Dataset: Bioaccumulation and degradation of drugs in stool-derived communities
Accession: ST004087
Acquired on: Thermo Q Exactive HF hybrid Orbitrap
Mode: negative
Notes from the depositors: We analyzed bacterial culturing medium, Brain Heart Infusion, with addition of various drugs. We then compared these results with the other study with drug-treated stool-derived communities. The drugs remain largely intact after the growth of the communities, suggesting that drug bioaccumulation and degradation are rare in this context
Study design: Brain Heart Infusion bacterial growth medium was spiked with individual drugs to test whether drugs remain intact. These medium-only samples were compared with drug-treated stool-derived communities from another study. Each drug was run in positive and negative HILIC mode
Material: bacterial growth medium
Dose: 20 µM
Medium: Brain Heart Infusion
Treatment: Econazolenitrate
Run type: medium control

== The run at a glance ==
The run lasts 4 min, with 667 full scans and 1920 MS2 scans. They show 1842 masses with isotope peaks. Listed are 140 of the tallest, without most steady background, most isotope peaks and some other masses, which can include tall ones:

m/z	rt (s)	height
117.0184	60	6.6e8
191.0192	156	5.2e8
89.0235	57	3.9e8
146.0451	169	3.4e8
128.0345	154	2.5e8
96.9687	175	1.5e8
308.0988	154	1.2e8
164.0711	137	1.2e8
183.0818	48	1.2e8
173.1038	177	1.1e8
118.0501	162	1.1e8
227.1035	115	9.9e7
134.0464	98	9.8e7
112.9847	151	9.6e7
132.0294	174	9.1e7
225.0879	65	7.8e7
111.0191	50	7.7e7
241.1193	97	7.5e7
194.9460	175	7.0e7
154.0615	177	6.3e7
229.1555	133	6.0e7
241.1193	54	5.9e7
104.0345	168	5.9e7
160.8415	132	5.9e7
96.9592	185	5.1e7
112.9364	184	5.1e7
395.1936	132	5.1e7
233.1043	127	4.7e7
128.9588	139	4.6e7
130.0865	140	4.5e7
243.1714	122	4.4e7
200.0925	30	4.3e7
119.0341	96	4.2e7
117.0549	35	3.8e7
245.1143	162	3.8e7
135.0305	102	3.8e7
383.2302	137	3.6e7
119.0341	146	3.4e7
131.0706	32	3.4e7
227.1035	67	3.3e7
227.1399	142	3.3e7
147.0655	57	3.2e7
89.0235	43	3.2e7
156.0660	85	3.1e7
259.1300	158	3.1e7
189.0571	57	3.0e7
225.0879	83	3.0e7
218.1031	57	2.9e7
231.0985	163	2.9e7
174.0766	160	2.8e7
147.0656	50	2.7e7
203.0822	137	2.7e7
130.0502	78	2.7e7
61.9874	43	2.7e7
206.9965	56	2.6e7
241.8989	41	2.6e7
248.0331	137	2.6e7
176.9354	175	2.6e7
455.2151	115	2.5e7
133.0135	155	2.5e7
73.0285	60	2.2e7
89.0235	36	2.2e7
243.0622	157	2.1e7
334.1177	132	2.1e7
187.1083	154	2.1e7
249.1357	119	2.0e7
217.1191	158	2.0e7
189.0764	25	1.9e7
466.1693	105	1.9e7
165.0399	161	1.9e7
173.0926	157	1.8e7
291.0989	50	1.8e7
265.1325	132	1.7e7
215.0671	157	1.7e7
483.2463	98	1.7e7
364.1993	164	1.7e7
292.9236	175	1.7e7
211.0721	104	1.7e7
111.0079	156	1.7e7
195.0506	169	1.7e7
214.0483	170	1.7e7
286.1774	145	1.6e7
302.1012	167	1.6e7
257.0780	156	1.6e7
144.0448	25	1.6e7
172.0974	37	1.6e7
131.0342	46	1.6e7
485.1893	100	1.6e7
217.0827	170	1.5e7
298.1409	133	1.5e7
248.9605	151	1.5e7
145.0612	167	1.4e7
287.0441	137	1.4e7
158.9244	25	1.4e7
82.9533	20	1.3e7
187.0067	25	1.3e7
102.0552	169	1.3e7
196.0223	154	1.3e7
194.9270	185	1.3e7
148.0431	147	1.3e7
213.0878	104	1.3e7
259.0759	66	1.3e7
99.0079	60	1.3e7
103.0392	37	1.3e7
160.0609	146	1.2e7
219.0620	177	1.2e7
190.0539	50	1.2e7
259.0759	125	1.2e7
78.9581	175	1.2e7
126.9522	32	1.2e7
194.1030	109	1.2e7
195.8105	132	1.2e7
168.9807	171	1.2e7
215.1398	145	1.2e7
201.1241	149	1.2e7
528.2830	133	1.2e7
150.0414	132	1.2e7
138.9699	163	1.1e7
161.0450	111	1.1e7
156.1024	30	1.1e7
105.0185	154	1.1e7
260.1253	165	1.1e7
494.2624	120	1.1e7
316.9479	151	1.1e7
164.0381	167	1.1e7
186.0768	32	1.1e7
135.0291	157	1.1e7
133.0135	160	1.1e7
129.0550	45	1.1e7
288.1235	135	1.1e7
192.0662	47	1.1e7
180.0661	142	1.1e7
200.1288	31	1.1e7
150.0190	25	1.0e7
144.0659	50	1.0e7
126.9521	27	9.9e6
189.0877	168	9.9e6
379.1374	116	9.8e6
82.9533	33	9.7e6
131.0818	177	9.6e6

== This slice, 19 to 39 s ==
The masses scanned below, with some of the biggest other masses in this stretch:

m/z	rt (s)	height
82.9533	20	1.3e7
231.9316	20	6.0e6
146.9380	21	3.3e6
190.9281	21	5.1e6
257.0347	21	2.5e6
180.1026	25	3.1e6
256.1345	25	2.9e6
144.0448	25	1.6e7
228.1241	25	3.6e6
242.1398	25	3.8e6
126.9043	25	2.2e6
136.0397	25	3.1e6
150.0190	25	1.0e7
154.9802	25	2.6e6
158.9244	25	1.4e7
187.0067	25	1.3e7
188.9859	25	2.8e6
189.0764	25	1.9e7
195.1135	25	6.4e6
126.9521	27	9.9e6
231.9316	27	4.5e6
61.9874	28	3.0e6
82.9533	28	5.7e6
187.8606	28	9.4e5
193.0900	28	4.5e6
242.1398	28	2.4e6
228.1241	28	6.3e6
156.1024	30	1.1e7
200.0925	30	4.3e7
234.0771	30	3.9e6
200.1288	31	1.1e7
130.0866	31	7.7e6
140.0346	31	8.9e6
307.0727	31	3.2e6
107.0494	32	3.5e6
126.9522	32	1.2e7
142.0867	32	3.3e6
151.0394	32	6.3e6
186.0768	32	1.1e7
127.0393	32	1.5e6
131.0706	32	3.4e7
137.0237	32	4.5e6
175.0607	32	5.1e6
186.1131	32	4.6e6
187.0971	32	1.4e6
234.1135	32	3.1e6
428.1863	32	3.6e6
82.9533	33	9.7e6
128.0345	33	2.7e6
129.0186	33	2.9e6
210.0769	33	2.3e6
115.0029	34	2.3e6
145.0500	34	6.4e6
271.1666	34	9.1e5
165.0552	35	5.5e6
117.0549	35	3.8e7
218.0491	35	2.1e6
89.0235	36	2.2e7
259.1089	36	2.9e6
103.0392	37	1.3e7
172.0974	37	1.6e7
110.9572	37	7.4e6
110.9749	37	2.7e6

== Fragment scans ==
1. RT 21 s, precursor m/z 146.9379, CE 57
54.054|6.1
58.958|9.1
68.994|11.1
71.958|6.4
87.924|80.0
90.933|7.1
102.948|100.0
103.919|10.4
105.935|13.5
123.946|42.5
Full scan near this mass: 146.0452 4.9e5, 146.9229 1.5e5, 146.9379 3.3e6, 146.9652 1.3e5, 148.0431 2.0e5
Reads as inorganic or metal-containing ion. (p = 0.80)

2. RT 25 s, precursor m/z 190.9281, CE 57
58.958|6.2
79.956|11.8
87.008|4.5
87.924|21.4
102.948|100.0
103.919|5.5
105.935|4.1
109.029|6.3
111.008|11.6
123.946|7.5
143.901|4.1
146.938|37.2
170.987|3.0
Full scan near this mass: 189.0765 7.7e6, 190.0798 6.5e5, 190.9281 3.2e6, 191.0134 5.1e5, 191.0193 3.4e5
Reads as inorganic or metal-containing ion. (p = 0.80)

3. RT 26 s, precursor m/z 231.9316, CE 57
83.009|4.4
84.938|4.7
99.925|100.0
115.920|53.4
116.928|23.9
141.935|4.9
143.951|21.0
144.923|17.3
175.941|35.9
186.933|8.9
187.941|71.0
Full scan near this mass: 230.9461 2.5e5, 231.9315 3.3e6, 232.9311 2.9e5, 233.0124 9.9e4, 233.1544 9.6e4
Reads as inorganic or metal-containing ion. (p = 0.80)

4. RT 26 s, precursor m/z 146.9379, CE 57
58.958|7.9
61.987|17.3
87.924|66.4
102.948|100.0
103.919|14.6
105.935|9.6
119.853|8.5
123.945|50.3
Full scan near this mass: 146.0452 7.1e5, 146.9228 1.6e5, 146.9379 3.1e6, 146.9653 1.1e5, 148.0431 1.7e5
Reads as inorganic or metal-containing ion. (p = 0.80)

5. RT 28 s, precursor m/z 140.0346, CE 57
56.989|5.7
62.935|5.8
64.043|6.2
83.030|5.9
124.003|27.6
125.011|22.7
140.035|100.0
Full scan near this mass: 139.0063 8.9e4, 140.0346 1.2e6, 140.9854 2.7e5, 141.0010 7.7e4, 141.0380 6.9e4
Ion formula probably C6H6NO3-. (p = 0.68).
Candidates for C6H7NO3 [M-H]-, with the chance of each: 4-ethanimidoyl-3-hydroxy-2H-furan-5-one, CC(=N)C1=C(O)COC1=O (12%) | 3-ethanimidoyloxolane-2,4-dione, CC(=N)C1C(=O)COC1=O (4%) | 4-hydroxy-3-methoxy-1H-pyridin-2-one, COc1c(O)cc[nH]c1=O (3%) | none of these (81%)

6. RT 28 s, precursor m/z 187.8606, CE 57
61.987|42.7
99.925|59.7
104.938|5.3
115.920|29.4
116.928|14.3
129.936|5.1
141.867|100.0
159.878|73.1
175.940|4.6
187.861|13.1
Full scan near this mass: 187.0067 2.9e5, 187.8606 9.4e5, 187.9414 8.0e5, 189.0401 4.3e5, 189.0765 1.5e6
Reads as inorganic or metal-containing ion. (p = 0.80) The spectrum may be mixed.

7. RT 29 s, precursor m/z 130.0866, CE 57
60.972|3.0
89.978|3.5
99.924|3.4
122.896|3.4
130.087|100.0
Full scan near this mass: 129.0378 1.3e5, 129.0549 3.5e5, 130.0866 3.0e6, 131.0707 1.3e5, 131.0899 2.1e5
Ion formula probably C6H12NO2-.

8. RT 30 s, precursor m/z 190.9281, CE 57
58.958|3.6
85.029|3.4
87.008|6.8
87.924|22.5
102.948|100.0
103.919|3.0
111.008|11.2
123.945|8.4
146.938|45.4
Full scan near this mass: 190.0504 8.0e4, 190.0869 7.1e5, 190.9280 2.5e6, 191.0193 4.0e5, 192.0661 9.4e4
Reads as inorganic or metal-containing ion. (p = 0.80)

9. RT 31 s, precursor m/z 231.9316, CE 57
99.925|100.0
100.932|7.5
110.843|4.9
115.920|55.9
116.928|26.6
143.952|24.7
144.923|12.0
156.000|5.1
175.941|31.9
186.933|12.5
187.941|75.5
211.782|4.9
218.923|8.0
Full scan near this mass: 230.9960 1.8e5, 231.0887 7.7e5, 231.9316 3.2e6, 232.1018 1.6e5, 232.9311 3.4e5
Reads as inorganic or metal-containing ion. (p = 0.80)

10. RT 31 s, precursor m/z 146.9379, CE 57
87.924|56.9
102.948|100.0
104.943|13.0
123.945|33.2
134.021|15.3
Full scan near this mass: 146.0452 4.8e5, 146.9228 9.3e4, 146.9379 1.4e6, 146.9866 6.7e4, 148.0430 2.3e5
Likely iron adduct ion: FeC2H3O4-. (p = 0.96)

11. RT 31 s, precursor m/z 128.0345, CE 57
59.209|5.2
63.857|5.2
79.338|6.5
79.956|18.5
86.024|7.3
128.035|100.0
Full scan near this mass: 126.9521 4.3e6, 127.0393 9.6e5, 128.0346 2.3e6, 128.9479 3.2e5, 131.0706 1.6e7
Neutral losses: C2H2O to 86.024. Ion formula probably C5H6NO3-. This ion alone may not settle the call.

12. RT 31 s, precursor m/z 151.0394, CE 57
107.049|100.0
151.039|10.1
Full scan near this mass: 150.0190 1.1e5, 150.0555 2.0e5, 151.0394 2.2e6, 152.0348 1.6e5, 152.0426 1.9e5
Neutral losses: CO2 to 107.049. C8H7O3-; most likely C8H8O3 as [M-H]-. No structure assigned. (p = 0.87). Likely class: Benzene and substituted derivatives.
Candidates for C8H8O3 [M-H]-, with the chance of each: 2-Hydroxyphenylacetic acid, O=C(O)Cc1ccccc1O (28%) | 4-hydroxy-3-methylbenzoic acid, Cc1cc(C(=O)O)ccc1O (8%) | 3-Methylsalicylic acid, Cc1cccc(C(=O)O)c1O (7%) | 6-Methylsalicylic acid, Cc1cccc(O)c1C(=O)O (6%) | 5-Methylsalicylic acid, Cc1ccc(O)c(C(=O)O)c1 (4%) | none of these (47%)

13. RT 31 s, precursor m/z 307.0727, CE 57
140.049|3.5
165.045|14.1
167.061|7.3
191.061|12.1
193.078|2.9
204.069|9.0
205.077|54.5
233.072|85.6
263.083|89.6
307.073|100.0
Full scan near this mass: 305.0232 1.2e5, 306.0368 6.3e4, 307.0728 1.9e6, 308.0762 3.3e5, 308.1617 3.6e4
Neutral losses: CO2 to 263.083, C2H2O3 to 233.072. Fragments: 263.083 C16H11N2O2-, 233.072 C15H9N2O-, 205.077 C14H9N2-, 191.061 C13H7N2-. Likely Flazin, O=C(O)c1cc2c([nH]c3ccccc32)c(-c2ccc(CO)o2)n1 (C17H12N2O4, [M-H]-). (p = 0.75).
Candidates for C17H12N2O4 [M-H]-, with the chance of each: Flazin, O=C(O)c1cc2c([nH]c3ccccc32)c(-c2ccc(CO)o2)n1 (75%) | none of these (25%)

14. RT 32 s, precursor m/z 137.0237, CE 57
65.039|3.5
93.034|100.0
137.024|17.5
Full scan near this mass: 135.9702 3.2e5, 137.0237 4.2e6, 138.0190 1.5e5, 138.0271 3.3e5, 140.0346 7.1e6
Neutral losses: CO2 to 93.034. [M-H]- of C7H6O3; best candidate, uncertain: Salicylic acid, O=C(O)c1ccccc1O. (p = 0.54).
Candidates for C7H6O3 [M-H]-, with the chance of each: Salicylic acid, O=C(O)c1ccccc1O (54%) | 4-Hydroxybenzoic acid, O=C(O)c1ccc(O)cc1 (13%) | 5-oxocyclohexa-1,3-diene-1-carboxylic acid, O=C1C=CC=C(C(=O)O)C1 (4%) | none of these (29%)

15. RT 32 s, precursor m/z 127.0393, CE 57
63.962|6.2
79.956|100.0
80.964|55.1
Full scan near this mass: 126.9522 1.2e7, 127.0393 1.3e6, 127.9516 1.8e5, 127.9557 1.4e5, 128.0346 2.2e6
Reads as inorganic or metal-containing ion. (p = 0.80) The spectrum may be mixed.

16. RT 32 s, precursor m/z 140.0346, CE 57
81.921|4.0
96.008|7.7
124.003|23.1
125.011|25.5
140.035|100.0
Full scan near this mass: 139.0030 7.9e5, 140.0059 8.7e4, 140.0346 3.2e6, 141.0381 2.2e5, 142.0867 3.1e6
C6H6NO3-; most likely C6H7NO3 as [M-H]-. No structure assigned. (p = 0.77)

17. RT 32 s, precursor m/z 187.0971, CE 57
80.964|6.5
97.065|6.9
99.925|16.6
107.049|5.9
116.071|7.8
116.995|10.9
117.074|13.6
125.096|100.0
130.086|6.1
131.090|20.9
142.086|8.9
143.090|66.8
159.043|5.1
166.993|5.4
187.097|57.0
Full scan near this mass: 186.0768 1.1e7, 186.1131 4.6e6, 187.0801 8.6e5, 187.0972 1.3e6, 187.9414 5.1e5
Likely Azelaic acid, O=C(O)CCCCCCCC(=O)O (C9H16O4, [M-H]-). The spectrum may be mixed.

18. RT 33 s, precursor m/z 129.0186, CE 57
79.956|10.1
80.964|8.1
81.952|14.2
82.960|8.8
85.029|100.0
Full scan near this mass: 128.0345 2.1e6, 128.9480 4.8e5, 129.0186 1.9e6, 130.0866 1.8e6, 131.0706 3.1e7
Neutral losses: CO2 to 85.029. C5H5O4-; most likely C5H6O4 as [M-H]-. No structure assigned. (p = 0.81).
Candidates for C5H6O4 [M-H]-, with the chance of each: Citraconic acid, CC(=CC(=O)O)C(=O)O (11%) | Itaconic acid, C=C(CC(=O)O)C(=O)O (7%) | 2-(4-oxooxetan-2-yl)acetic acid, O=C(O)CC1CC(=O)O1 (5%) | 3-acetyloxirane-2-carboxylic acid, CC(=O)C1OC1C(=O)O (3%) | none of these (74%)

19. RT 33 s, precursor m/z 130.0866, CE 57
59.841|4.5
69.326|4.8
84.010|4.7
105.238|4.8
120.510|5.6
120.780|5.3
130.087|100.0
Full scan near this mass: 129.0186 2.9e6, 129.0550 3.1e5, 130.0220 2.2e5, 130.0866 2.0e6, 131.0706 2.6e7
Ion formula C6H12NO2-; adduct and structure open. Possibly formed in the source.

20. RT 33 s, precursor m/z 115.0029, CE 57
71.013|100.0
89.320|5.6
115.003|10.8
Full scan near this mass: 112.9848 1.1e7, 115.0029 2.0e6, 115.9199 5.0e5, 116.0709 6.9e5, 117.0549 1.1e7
Neutral losses: CO2 to 71.013. Ion formula C4H3O4-; adduct and structure open. This scan alone may not settle the call. (p = 0.98)

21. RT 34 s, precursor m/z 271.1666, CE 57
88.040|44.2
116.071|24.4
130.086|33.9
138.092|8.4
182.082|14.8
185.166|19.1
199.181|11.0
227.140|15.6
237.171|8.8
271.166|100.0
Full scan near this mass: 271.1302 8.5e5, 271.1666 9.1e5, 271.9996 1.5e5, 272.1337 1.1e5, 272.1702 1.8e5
Neutral losses: C3H2O3 to 185.166. Ion formula probably C13H23N2O4-. (p = 0.83) The spectrum may be mixed.
Candidates for C13H24N2O4 [M-H]-, with the chance of each: CC(=O)NC(C(=O)NC(CC(C)C)C(=O)O)C(C)C (7%) | CC(=O)NC(CC(C)C)C(=O)NC(C(=O)O)C(C)C (5%) | none of these (88%)

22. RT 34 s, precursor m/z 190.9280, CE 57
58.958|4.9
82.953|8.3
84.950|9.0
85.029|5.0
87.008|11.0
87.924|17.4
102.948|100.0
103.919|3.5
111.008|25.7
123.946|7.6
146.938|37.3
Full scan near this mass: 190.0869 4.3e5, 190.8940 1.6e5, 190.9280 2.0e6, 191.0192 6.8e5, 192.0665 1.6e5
Reads as inorganic or metal-containing ion. (p = 0.80)

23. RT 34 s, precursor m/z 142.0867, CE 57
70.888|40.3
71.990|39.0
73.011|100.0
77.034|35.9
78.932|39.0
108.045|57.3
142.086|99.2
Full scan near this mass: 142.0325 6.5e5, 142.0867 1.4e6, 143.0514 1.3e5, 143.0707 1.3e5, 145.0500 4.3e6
Ion formula C7H12NO2-; adduct and structure open. This scan alone may not settle the call. Much of the strong signal is not assigned to this ion.

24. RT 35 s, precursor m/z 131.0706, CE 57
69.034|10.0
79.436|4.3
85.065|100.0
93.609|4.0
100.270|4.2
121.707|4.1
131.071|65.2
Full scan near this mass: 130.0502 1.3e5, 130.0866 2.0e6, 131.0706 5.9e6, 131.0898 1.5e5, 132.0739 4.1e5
Neutral losses: CH2O2 to 85.065. Ion formula C6H11O3-; adduct and structure open. (p = 1.00)

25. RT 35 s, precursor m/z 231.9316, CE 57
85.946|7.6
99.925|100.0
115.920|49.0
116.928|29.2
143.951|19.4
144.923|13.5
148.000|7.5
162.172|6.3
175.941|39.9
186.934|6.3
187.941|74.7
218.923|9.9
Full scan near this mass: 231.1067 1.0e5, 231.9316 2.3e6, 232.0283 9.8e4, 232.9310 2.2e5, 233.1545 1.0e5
Reads as inorganic or metal-containing ion. (p = 0.80)

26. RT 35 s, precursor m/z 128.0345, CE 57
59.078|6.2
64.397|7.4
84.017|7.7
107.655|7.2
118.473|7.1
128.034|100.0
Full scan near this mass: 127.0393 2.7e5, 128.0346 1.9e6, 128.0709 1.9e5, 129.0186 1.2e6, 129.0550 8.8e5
Ion formula probably C5H6NO3-. This scan alone may not settle the call.

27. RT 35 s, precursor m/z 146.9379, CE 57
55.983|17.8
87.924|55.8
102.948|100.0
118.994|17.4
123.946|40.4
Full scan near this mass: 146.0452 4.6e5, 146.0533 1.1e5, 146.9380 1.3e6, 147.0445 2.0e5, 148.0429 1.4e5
Likely iron adduct ion: FeC2H3O4-. (p = 0.96)

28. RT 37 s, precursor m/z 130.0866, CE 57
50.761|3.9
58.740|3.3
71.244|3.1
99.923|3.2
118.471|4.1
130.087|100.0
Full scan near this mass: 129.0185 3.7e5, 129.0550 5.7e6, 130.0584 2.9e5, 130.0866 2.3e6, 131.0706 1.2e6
Ion formula probably C6H12NO2-. Possibly formed in the source.

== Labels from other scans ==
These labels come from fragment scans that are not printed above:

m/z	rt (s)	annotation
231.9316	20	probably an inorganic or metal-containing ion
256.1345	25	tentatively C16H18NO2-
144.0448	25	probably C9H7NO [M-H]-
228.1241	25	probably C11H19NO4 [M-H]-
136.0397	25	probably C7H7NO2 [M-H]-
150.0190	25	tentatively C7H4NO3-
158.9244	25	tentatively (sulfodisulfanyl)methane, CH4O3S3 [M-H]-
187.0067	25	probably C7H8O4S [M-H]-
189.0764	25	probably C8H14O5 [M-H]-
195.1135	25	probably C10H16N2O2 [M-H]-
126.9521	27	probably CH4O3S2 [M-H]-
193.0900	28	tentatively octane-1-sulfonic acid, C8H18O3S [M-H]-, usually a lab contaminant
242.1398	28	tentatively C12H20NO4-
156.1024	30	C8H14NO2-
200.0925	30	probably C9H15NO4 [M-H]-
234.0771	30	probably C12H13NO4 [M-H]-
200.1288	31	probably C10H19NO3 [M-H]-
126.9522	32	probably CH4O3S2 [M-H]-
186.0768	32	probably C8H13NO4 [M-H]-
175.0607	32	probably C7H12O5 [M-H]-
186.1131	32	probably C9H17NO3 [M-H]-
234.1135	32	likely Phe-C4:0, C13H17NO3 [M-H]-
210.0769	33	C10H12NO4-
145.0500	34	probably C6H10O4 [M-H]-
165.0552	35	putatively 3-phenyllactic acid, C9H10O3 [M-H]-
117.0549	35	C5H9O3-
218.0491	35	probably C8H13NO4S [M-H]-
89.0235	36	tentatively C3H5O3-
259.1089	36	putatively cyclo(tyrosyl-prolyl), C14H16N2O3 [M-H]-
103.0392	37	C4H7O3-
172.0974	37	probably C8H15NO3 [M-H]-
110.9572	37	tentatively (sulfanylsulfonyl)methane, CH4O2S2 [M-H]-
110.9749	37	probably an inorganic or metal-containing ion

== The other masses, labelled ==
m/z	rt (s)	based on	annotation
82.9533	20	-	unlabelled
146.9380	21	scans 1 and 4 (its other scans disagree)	probably an inorganic or metal-containing ion
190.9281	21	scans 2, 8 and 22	probably an inorganic or metal-containing ion
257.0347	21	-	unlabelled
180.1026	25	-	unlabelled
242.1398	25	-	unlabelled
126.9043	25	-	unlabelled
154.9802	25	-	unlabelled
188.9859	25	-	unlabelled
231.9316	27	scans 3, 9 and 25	probably an inorganic or metal-containing ion
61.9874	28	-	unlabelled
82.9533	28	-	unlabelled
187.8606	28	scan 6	probably an inorganic or metal-containing ion
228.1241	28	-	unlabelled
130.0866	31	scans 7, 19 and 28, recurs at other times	tentatively C6H12NO2- (perhaps background, or a peak's tail)
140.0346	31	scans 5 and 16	probably C6H7NO3 [M-H]-
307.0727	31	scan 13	likely Flazin, C17H12N2O4 [M-H]-
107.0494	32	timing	probably an in-source fragment of the molecule that gives 151.0394 (C8H8O3)
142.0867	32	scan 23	probably C7H12NO2- (the spectrum may be mixed)
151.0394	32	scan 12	probably C8H8O3 [M-H]-
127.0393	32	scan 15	probably an inorganic or metal-containing ion
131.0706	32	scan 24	C6H11O3-
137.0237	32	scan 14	tentatively Salicylic acid, C7H6O3 [M-H]-
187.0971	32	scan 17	likely Azelaic acid, C9H16O4 [M-H]- (the spectrum may be mixed)
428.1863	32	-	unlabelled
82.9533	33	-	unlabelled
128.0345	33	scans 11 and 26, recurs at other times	tentatively C5H6NO3- (perhaps background, or a peak's tail)
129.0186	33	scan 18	probably C5H6O4 [M-H]-
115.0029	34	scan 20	probably C4H3O4-
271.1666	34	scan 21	tentatively C13H23N2O4- (the spectrum may be mixed)

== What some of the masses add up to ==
- At 32 s, 2 masses probably come from one molecule, C8H8O3: 151.0394 [M-H]- and 107.0494 fragment.